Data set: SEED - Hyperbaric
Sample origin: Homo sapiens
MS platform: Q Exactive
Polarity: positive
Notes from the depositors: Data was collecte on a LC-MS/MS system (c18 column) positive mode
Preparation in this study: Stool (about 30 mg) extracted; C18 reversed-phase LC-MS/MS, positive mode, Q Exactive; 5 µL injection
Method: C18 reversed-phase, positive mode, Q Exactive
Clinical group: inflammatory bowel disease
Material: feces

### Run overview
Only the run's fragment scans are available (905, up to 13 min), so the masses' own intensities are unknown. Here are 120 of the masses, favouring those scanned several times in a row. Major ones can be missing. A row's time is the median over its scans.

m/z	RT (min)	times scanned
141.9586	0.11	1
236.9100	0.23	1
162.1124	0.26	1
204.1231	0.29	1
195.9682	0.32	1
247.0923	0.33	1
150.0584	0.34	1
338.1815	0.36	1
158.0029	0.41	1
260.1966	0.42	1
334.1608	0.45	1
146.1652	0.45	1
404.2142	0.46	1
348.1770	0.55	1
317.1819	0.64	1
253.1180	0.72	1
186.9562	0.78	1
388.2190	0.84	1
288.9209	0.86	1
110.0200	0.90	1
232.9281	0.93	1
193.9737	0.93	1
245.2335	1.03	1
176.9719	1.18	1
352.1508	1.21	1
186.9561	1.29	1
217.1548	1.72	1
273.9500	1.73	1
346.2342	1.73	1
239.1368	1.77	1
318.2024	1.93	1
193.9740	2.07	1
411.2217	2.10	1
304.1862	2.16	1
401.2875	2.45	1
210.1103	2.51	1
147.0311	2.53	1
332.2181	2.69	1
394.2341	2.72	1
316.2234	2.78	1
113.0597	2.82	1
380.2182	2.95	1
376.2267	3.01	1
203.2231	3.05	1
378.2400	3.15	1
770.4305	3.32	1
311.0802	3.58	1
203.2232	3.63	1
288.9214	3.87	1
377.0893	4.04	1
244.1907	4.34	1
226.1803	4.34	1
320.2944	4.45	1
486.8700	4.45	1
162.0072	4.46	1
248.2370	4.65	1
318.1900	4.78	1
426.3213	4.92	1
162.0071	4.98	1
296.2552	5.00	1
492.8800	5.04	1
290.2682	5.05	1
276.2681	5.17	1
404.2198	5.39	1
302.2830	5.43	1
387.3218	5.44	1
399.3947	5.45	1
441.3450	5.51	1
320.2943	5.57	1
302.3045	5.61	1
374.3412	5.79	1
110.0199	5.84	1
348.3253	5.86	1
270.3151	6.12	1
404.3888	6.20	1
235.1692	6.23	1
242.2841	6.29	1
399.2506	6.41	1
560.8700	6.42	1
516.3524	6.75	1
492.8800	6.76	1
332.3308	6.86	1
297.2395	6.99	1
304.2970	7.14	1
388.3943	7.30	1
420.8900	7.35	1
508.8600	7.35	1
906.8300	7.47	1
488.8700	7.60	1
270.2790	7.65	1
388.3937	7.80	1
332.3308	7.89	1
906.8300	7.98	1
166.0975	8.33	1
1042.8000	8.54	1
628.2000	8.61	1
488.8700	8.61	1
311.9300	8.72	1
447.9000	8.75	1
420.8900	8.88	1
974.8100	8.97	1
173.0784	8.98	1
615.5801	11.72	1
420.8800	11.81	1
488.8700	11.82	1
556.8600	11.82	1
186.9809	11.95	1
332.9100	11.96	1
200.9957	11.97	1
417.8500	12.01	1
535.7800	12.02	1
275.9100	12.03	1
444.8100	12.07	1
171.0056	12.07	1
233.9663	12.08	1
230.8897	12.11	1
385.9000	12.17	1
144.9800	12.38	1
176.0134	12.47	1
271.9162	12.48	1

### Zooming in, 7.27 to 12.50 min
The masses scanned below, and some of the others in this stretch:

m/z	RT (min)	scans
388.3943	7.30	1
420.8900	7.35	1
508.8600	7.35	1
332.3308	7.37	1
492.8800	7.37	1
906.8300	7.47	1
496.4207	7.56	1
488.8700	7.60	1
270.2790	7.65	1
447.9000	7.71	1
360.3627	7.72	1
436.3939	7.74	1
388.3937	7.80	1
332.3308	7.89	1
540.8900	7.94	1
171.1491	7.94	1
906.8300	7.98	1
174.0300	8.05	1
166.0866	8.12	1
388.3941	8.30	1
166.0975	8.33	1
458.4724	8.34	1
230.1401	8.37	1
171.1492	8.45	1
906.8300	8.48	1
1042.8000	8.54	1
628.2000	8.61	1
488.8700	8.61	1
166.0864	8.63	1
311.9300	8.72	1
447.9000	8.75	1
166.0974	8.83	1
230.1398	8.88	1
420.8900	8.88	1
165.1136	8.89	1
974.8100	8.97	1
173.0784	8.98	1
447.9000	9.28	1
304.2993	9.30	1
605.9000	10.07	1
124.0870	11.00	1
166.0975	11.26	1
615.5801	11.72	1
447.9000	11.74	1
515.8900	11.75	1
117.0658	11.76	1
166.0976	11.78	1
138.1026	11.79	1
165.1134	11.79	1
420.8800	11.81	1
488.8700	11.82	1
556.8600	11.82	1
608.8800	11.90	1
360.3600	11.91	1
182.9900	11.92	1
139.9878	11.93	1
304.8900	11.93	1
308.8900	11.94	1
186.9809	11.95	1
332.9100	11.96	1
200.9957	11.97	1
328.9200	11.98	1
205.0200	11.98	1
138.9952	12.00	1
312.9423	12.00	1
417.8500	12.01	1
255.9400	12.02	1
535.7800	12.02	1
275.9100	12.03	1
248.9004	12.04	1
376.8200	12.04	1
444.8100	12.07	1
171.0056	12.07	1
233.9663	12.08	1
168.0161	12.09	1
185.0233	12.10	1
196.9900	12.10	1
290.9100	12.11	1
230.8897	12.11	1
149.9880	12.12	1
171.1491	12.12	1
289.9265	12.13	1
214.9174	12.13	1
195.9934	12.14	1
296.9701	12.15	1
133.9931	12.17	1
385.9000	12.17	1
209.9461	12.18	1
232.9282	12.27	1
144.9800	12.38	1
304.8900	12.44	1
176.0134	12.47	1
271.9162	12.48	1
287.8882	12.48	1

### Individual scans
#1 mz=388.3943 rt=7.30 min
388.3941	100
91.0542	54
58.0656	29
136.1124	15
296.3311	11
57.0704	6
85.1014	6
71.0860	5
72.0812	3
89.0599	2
[M]+ of C27H50N: N-Benzyldimethylstearyl ammonium, CCCCCCCCCCCCCCCCCC[N+](C)(C)Cc1ccccc1, or an isomer much like it.
Annotated peaks: 57.0704 C4H9+; 58.0656 C3H8N+; 71.0860 C5H11+; 72.0812 C4H10N+; 85.1014 C6H13+; 91.0542 C7H7+; 136.1124 C9H14N+; 296.3311 C20H42N+; 388.3941 precursor
Structure candidates for C27H50N [M]+, most likely first: N-Benzyldimethylstearyl ammonium, CCCCCCCCCCCCCCCCCC[N+](C)(C)Cc1ccccc1: 0.46; other: 0.54

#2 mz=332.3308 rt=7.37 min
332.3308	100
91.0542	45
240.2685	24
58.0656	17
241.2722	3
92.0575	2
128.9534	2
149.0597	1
[M]+ of C23H42N: Benzyl-dimethyl-tetradecylammonium, CCCCCCCCCCCCCC[N+](C)(C)Cc1ccccc1, or an isomer much like it.
Annotated peaks: 58.0656 C3H8N+; 91.0542 C7H7+; 240.2685 C16H34N+; 332.3308 precursor

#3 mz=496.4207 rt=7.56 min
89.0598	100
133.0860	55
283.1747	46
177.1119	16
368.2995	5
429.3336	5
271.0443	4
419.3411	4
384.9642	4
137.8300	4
Likely formula C26H54O7 ([M+NH4]+, ion C26H58NO7+).
Annotated peaks: 283.1747 C12H27O7+

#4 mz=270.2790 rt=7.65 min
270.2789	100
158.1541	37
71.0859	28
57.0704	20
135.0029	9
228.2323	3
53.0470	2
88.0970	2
Likely formula C17H35NO ([M+H]+, ion C17H36NO+).
Annotated peaks: 57.0704 C4H9+; 71.0859 C5H11+; 158.1541 C9H20NO+; 228.2323 C14H30NO+; 270.2789 precursor
Structure candidates for C17H35NO [M+H]+, most likely first: N,N-bis(2-ethylhexyl)formamide, CCCCC(CC)CN(C=O)CC(CC)CCCC: 0.24; N-octylnonanamide, CCCCCCCCNC(=O)CCCCCCCC: 0.06; N,N-dioctylformamide, CCCCCCCCN(C=O)CCCCCCCC: 0.04; other: 0.66

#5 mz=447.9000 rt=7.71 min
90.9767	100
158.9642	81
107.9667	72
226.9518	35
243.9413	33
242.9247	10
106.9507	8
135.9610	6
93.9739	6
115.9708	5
Likely inorganic or metal-containing ion.

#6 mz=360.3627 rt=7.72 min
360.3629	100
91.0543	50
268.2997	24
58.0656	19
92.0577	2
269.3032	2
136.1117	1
The ion is C25H46N+. Likely class: Benzene and substituted derivatives.
Annotated peaks: 58.0656 C3H8N+; 91.0543 C7H7+; 268.2997 C18H38N+; 360.3629 precursor

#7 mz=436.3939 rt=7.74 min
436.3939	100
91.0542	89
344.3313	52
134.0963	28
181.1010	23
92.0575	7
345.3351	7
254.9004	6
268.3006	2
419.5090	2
Likely formula C31H50N ([M]+, ion C31H50N+).
Annotated peaks: 91.0542 C7H7+; 134.0963 C9H12N+; 181.1010 C14H13+; 344.3313 C24H42N+; 436.3939 precursor
Structure candidates, most likely first: dibenzyl-hexadecyl-methylazanium, CCCCCCCCCCCCCCCC[N+](C)(Cc1ccccc1)Cc1ccccc1 as [M]+: 0.44; N,N-dibenzylheptadecan-1-amine, CCCCCCCCCCCCCCCCCN(Cc1ccccc1)Cc1ccccc1 as [M+H]+: 0.03; other: 0.53

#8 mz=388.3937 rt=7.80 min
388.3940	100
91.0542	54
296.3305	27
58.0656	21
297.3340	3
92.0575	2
[M]+ of C27H50N: N-Benzyldimethylstearyl ammonium, CCCCCCCCCCCCCCCCCC[N+](C)(C)Cc1ccccc1, or an isomer much like it.
Annotated peaks: 58.0656 C3H8N+; 91.0542 C7H7+; 296.3305 C20H42N+; 388.3940 precursor
Structure candidates for C27H50N [M]+, most likely first: N-Benzyldimethylstearyl ammonium, CCCCCCCCCCCCCCCCCC[N+](C)(C)Cc1ccccc1: 0.48; other: 0.52

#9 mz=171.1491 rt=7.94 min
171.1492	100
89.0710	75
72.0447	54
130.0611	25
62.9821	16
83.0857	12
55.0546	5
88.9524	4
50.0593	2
Likely formula C9H18N2O ([M+H]+, ion C9H19N2O+).
Annotated peaks: 55.0546 C4H7+; 72.0447 C3H6NO+; 83.0857 C6H11+; 89.0710 C3H9N2O+; 171.1492 precursor
Structure candidates for C9H18N2O [M+H]+, most likely first: 3-Cyclohexyl-1,1-dimethylurea, CN(C)C(=O)NC1CCCCC1: 0.32; other: 0.68

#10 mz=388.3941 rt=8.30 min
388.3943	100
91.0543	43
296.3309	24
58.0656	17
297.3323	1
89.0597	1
The ion is C27H50N+.
Annotated peaks: 58.0656 C3H8N+; 91.0543 C7H7+; 296.3309 C20H42N+; 388.3943 precursor

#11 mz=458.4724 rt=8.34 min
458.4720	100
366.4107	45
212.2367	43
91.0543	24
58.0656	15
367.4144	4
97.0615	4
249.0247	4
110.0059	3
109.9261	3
[M]+ of C32H60N; probably benzyl-didodecyl-methylazanium, CCCCCCCCCCCC[N+](C)(CCCCCCCCCCCC)Cc1ccccc1 or a near isomer. Likely class: Benzene and substituted derivatives.
Annotated peaks: 58.0656 C3H8N+; 91.0543 C7H7+; 212.2367 C14H30N+; 366.4107 C25H52N+; 458.4720 precursor

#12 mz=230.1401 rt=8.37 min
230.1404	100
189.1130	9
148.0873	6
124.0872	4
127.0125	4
The ion is C12H16N5+.
Annotated peaks: 124.0872 C6H10N3+; 148.0873 C8H10N3+; 189.1130 C10H13N4+; 230.1404 precursor

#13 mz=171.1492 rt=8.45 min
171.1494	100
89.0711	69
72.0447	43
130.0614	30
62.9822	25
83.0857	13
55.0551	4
Likely formula C9H18N2O ([M+H]+, ion C9H19N2O+).
Annotated peaks: 55.0551 C4H7+; 72.0447 C3H6NO+; 83.0857 C6H11+; 89.0711 C3H9N2O+; 171.1494 precursor
Structure candidates for C9H18N2O [M+H]+, most likely first: 3-Cyclohexyl-1,1-dimethylurea, CN(C)C(=O)NC1CCCCC1: 0.32; other: 0.68

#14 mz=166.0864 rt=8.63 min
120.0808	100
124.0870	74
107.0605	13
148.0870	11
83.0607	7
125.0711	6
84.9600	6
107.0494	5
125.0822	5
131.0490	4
Best structure, with high confidence: Phenylalanine, NC(Cc1ccccc1)C(=O)O (C9H11NO2, [M+H]+).
Annotated peaks: 107.0494 C7H7O+; 120.0808 C8H10N+ phenylalanine immonium; 131.0490 C9H7O+
Structure candidates for C9H11NO2 [M+H]+, most likely first: Phenylalanine, NC(Cc1ccccc1)C(=O)O: 0.91; other: 0.09

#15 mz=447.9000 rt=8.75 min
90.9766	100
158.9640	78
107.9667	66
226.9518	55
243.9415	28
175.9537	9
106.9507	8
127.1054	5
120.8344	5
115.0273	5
Likely inorganic or metal-containing ion.

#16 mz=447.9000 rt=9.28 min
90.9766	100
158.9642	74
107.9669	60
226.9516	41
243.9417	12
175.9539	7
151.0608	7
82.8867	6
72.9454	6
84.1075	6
Likely inorganic or metal-containing ion.

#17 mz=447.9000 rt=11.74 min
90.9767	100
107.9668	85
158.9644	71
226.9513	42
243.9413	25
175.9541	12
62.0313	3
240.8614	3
Likely inorganic or metal-containing ion.

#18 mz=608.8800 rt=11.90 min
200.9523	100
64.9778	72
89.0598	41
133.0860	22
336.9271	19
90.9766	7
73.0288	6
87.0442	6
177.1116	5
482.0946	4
Likely inorganic or metal-containing ion.

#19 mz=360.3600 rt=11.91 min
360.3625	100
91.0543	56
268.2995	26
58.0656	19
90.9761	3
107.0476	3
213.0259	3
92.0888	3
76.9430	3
No annotation.

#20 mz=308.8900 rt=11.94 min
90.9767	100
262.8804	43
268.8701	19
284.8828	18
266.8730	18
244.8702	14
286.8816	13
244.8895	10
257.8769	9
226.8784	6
Likely inorganic or metal-containing ion.

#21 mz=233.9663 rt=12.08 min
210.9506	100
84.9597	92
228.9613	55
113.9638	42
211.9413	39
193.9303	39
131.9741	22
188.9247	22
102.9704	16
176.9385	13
Likely inorganic or metal-containing ion.

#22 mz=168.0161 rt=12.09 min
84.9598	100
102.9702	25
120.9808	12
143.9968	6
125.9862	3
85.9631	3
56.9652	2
Likely inorganic or metal-containing ion.

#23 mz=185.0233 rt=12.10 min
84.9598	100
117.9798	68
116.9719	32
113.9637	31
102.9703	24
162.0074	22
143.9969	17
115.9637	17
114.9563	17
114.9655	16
Likely inorganic or metal-containing ion.

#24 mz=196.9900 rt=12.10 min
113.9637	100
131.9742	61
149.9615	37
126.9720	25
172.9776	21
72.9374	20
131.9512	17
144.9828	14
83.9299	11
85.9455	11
Likely inorganic or metal-containing ion.

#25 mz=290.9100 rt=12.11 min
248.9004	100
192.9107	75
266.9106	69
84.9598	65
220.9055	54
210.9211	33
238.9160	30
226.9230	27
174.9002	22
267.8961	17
Likely inorganic or metal-containing ion.

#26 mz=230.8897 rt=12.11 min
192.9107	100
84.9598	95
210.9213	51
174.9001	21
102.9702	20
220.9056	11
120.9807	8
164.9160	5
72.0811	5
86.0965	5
Likely inorganic or metal-containing ion.

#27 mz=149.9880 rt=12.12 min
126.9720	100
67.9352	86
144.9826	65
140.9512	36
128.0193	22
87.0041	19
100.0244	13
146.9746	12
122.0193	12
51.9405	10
Likely inorganic or metal-containing ion.

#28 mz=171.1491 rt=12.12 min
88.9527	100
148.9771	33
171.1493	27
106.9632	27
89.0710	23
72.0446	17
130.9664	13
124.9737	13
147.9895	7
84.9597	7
Tentative composition C9H19N2O+. Much of the strong signal is not assigned to this ion.

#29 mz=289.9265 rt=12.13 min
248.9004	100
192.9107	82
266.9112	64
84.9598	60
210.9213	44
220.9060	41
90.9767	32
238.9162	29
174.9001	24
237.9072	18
Likely inorganic or metal-containing ion.

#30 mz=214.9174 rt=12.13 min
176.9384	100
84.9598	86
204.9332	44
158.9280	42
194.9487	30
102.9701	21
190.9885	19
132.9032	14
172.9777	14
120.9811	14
Likely inorganic or metal-containing ion.

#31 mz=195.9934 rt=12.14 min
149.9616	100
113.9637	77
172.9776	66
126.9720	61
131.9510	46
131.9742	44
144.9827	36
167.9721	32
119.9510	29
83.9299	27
Likely inorganic or metal-containing ion.

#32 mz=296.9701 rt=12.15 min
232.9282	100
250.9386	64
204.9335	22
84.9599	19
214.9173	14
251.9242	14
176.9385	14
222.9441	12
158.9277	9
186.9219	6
Likely inorganic or metal-containing ion.

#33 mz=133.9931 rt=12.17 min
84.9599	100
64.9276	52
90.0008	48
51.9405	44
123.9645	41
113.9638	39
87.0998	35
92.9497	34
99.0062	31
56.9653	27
Likely inorganic or metal-containing ion. A better scan would help confirm this.

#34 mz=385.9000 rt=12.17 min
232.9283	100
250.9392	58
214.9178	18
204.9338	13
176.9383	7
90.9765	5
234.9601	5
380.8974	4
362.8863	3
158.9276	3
Likely inorganic or metal-containing ion.

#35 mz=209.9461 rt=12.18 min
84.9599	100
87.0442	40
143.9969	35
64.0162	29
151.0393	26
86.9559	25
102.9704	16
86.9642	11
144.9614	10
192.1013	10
Likely inorganic or metal-containing ion.

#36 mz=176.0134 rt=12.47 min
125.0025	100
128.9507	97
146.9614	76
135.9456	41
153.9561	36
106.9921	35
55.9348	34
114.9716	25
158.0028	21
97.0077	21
Neutral losses: H2O to 158.0028.

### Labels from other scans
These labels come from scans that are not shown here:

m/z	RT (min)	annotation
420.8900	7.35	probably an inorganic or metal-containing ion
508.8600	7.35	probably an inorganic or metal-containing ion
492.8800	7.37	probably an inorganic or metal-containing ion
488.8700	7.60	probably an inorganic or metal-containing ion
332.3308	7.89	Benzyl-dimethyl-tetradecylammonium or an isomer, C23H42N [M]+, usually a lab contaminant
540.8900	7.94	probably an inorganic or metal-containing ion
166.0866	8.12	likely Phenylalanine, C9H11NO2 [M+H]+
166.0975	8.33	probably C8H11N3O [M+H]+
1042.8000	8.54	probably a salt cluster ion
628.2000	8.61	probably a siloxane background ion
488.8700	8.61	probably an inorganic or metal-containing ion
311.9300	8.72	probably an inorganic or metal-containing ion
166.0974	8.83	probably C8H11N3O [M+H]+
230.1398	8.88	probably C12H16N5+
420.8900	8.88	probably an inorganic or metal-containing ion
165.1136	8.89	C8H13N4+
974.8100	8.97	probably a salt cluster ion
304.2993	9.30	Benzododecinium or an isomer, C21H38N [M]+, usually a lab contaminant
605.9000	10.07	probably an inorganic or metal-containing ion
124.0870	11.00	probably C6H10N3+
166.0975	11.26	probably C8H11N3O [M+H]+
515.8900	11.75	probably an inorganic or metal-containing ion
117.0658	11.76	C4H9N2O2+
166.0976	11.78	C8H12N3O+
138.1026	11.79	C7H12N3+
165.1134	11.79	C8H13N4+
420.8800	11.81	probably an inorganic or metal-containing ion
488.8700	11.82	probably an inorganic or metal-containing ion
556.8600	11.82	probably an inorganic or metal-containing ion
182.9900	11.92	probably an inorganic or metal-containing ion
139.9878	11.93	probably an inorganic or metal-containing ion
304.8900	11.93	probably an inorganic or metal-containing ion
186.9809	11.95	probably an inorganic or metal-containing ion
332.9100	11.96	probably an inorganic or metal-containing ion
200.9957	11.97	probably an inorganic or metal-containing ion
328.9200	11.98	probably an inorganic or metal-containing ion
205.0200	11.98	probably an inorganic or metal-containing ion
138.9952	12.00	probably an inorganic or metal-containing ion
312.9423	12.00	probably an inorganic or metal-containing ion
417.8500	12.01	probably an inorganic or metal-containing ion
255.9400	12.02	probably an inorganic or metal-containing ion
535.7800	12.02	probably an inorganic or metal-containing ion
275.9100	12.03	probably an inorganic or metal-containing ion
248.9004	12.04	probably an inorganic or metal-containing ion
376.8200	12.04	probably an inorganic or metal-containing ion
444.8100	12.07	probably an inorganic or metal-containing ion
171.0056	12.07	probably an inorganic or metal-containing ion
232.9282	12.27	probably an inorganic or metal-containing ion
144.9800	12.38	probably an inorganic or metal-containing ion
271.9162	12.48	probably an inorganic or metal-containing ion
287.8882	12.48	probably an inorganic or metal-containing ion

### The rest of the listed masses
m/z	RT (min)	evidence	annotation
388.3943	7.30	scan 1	N-Benzyldimethylstearyl ammonium or an isomer, C27H50N [M]+, usually a lab contaminant
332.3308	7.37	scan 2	Benzyl-dimethyl-tetradecylammonium or an isomer, C23H42N [M]+, usually a lab contaminant
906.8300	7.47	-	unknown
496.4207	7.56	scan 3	probably C26H54O7 [M+NH4]+
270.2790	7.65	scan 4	probably C17H35NO [M+H]+
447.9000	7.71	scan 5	probably an inorganic or metal-containing ion
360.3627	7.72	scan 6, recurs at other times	C25H46N+ (perhaps background, or a peak's tail)
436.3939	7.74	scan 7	probably C31H50N [M]+
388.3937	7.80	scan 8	N-Benzyldimethylstearyl ammonium or an isomer, C27H50N [M]+, usually a lab contaminant
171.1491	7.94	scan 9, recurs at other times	probably C9H18N2O [M+H]+ (perhaps background, or a peak's tail)
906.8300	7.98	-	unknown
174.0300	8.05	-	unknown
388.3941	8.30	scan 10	C27H50N+
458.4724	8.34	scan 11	likely benzyl-didodecyl-methylazanium or an isomer, C32H60N [M]+, usually a lab contaminant
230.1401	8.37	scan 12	C12H16N5+
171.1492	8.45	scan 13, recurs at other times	probably C9H18N2O [M+H]+ (perhaps background, or a peak's tail)
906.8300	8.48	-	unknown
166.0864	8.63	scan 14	Phenylalanine, C9H11NO2 [M+H]+
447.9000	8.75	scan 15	probably an inorganic or metal-containing ion
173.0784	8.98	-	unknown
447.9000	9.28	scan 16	probably an inorganic or metal-containing ion
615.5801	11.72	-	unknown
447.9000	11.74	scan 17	probably an inorganic or metal-containing ion
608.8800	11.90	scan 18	probably an inorganic or metal-containing ion
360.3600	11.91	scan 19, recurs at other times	unknown (perhaps background, or a peak's tail)
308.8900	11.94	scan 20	probably an inorganic or metal-containing ion
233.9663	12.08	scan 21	probably an inorganic or metal-containing ion
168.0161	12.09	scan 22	probably an inorganic or metal-containing ion
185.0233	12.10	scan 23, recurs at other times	probably an inorganic or metal-containing ion (perhaps background, or a peak's tail)
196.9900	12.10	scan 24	probably an inorganic or metal-containing ion
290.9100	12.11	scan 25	probably an inorganic or metal-containing ion
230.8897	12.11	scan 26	probably an inorganic or metal-containing ion
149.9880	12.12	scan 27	probably an inorganic or metal-containing ion
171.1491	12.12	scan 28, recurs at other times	tentatively C9H19N2O+ (the spectrum may be mixed) (perhaps background, or a peak's tail)
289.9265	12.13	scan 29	probably an inorganic or metal-containing ion
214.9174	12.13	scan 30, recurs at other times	probably an inorganic or metal-containing ion (perhaps background, or a peak's tail)
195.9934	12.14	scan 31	probably an inorganic or metal-containing ion
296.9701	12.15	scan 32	probably an inorganic or metal-containing ion
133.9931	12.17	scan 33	probably an inorganic or metal-containing ion
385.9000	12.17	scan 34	probably an inorganic or metal-containing ion
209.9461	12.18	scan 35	probably an inorganic or metal-containing ion
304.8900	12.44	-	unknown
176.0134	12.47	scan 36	unknown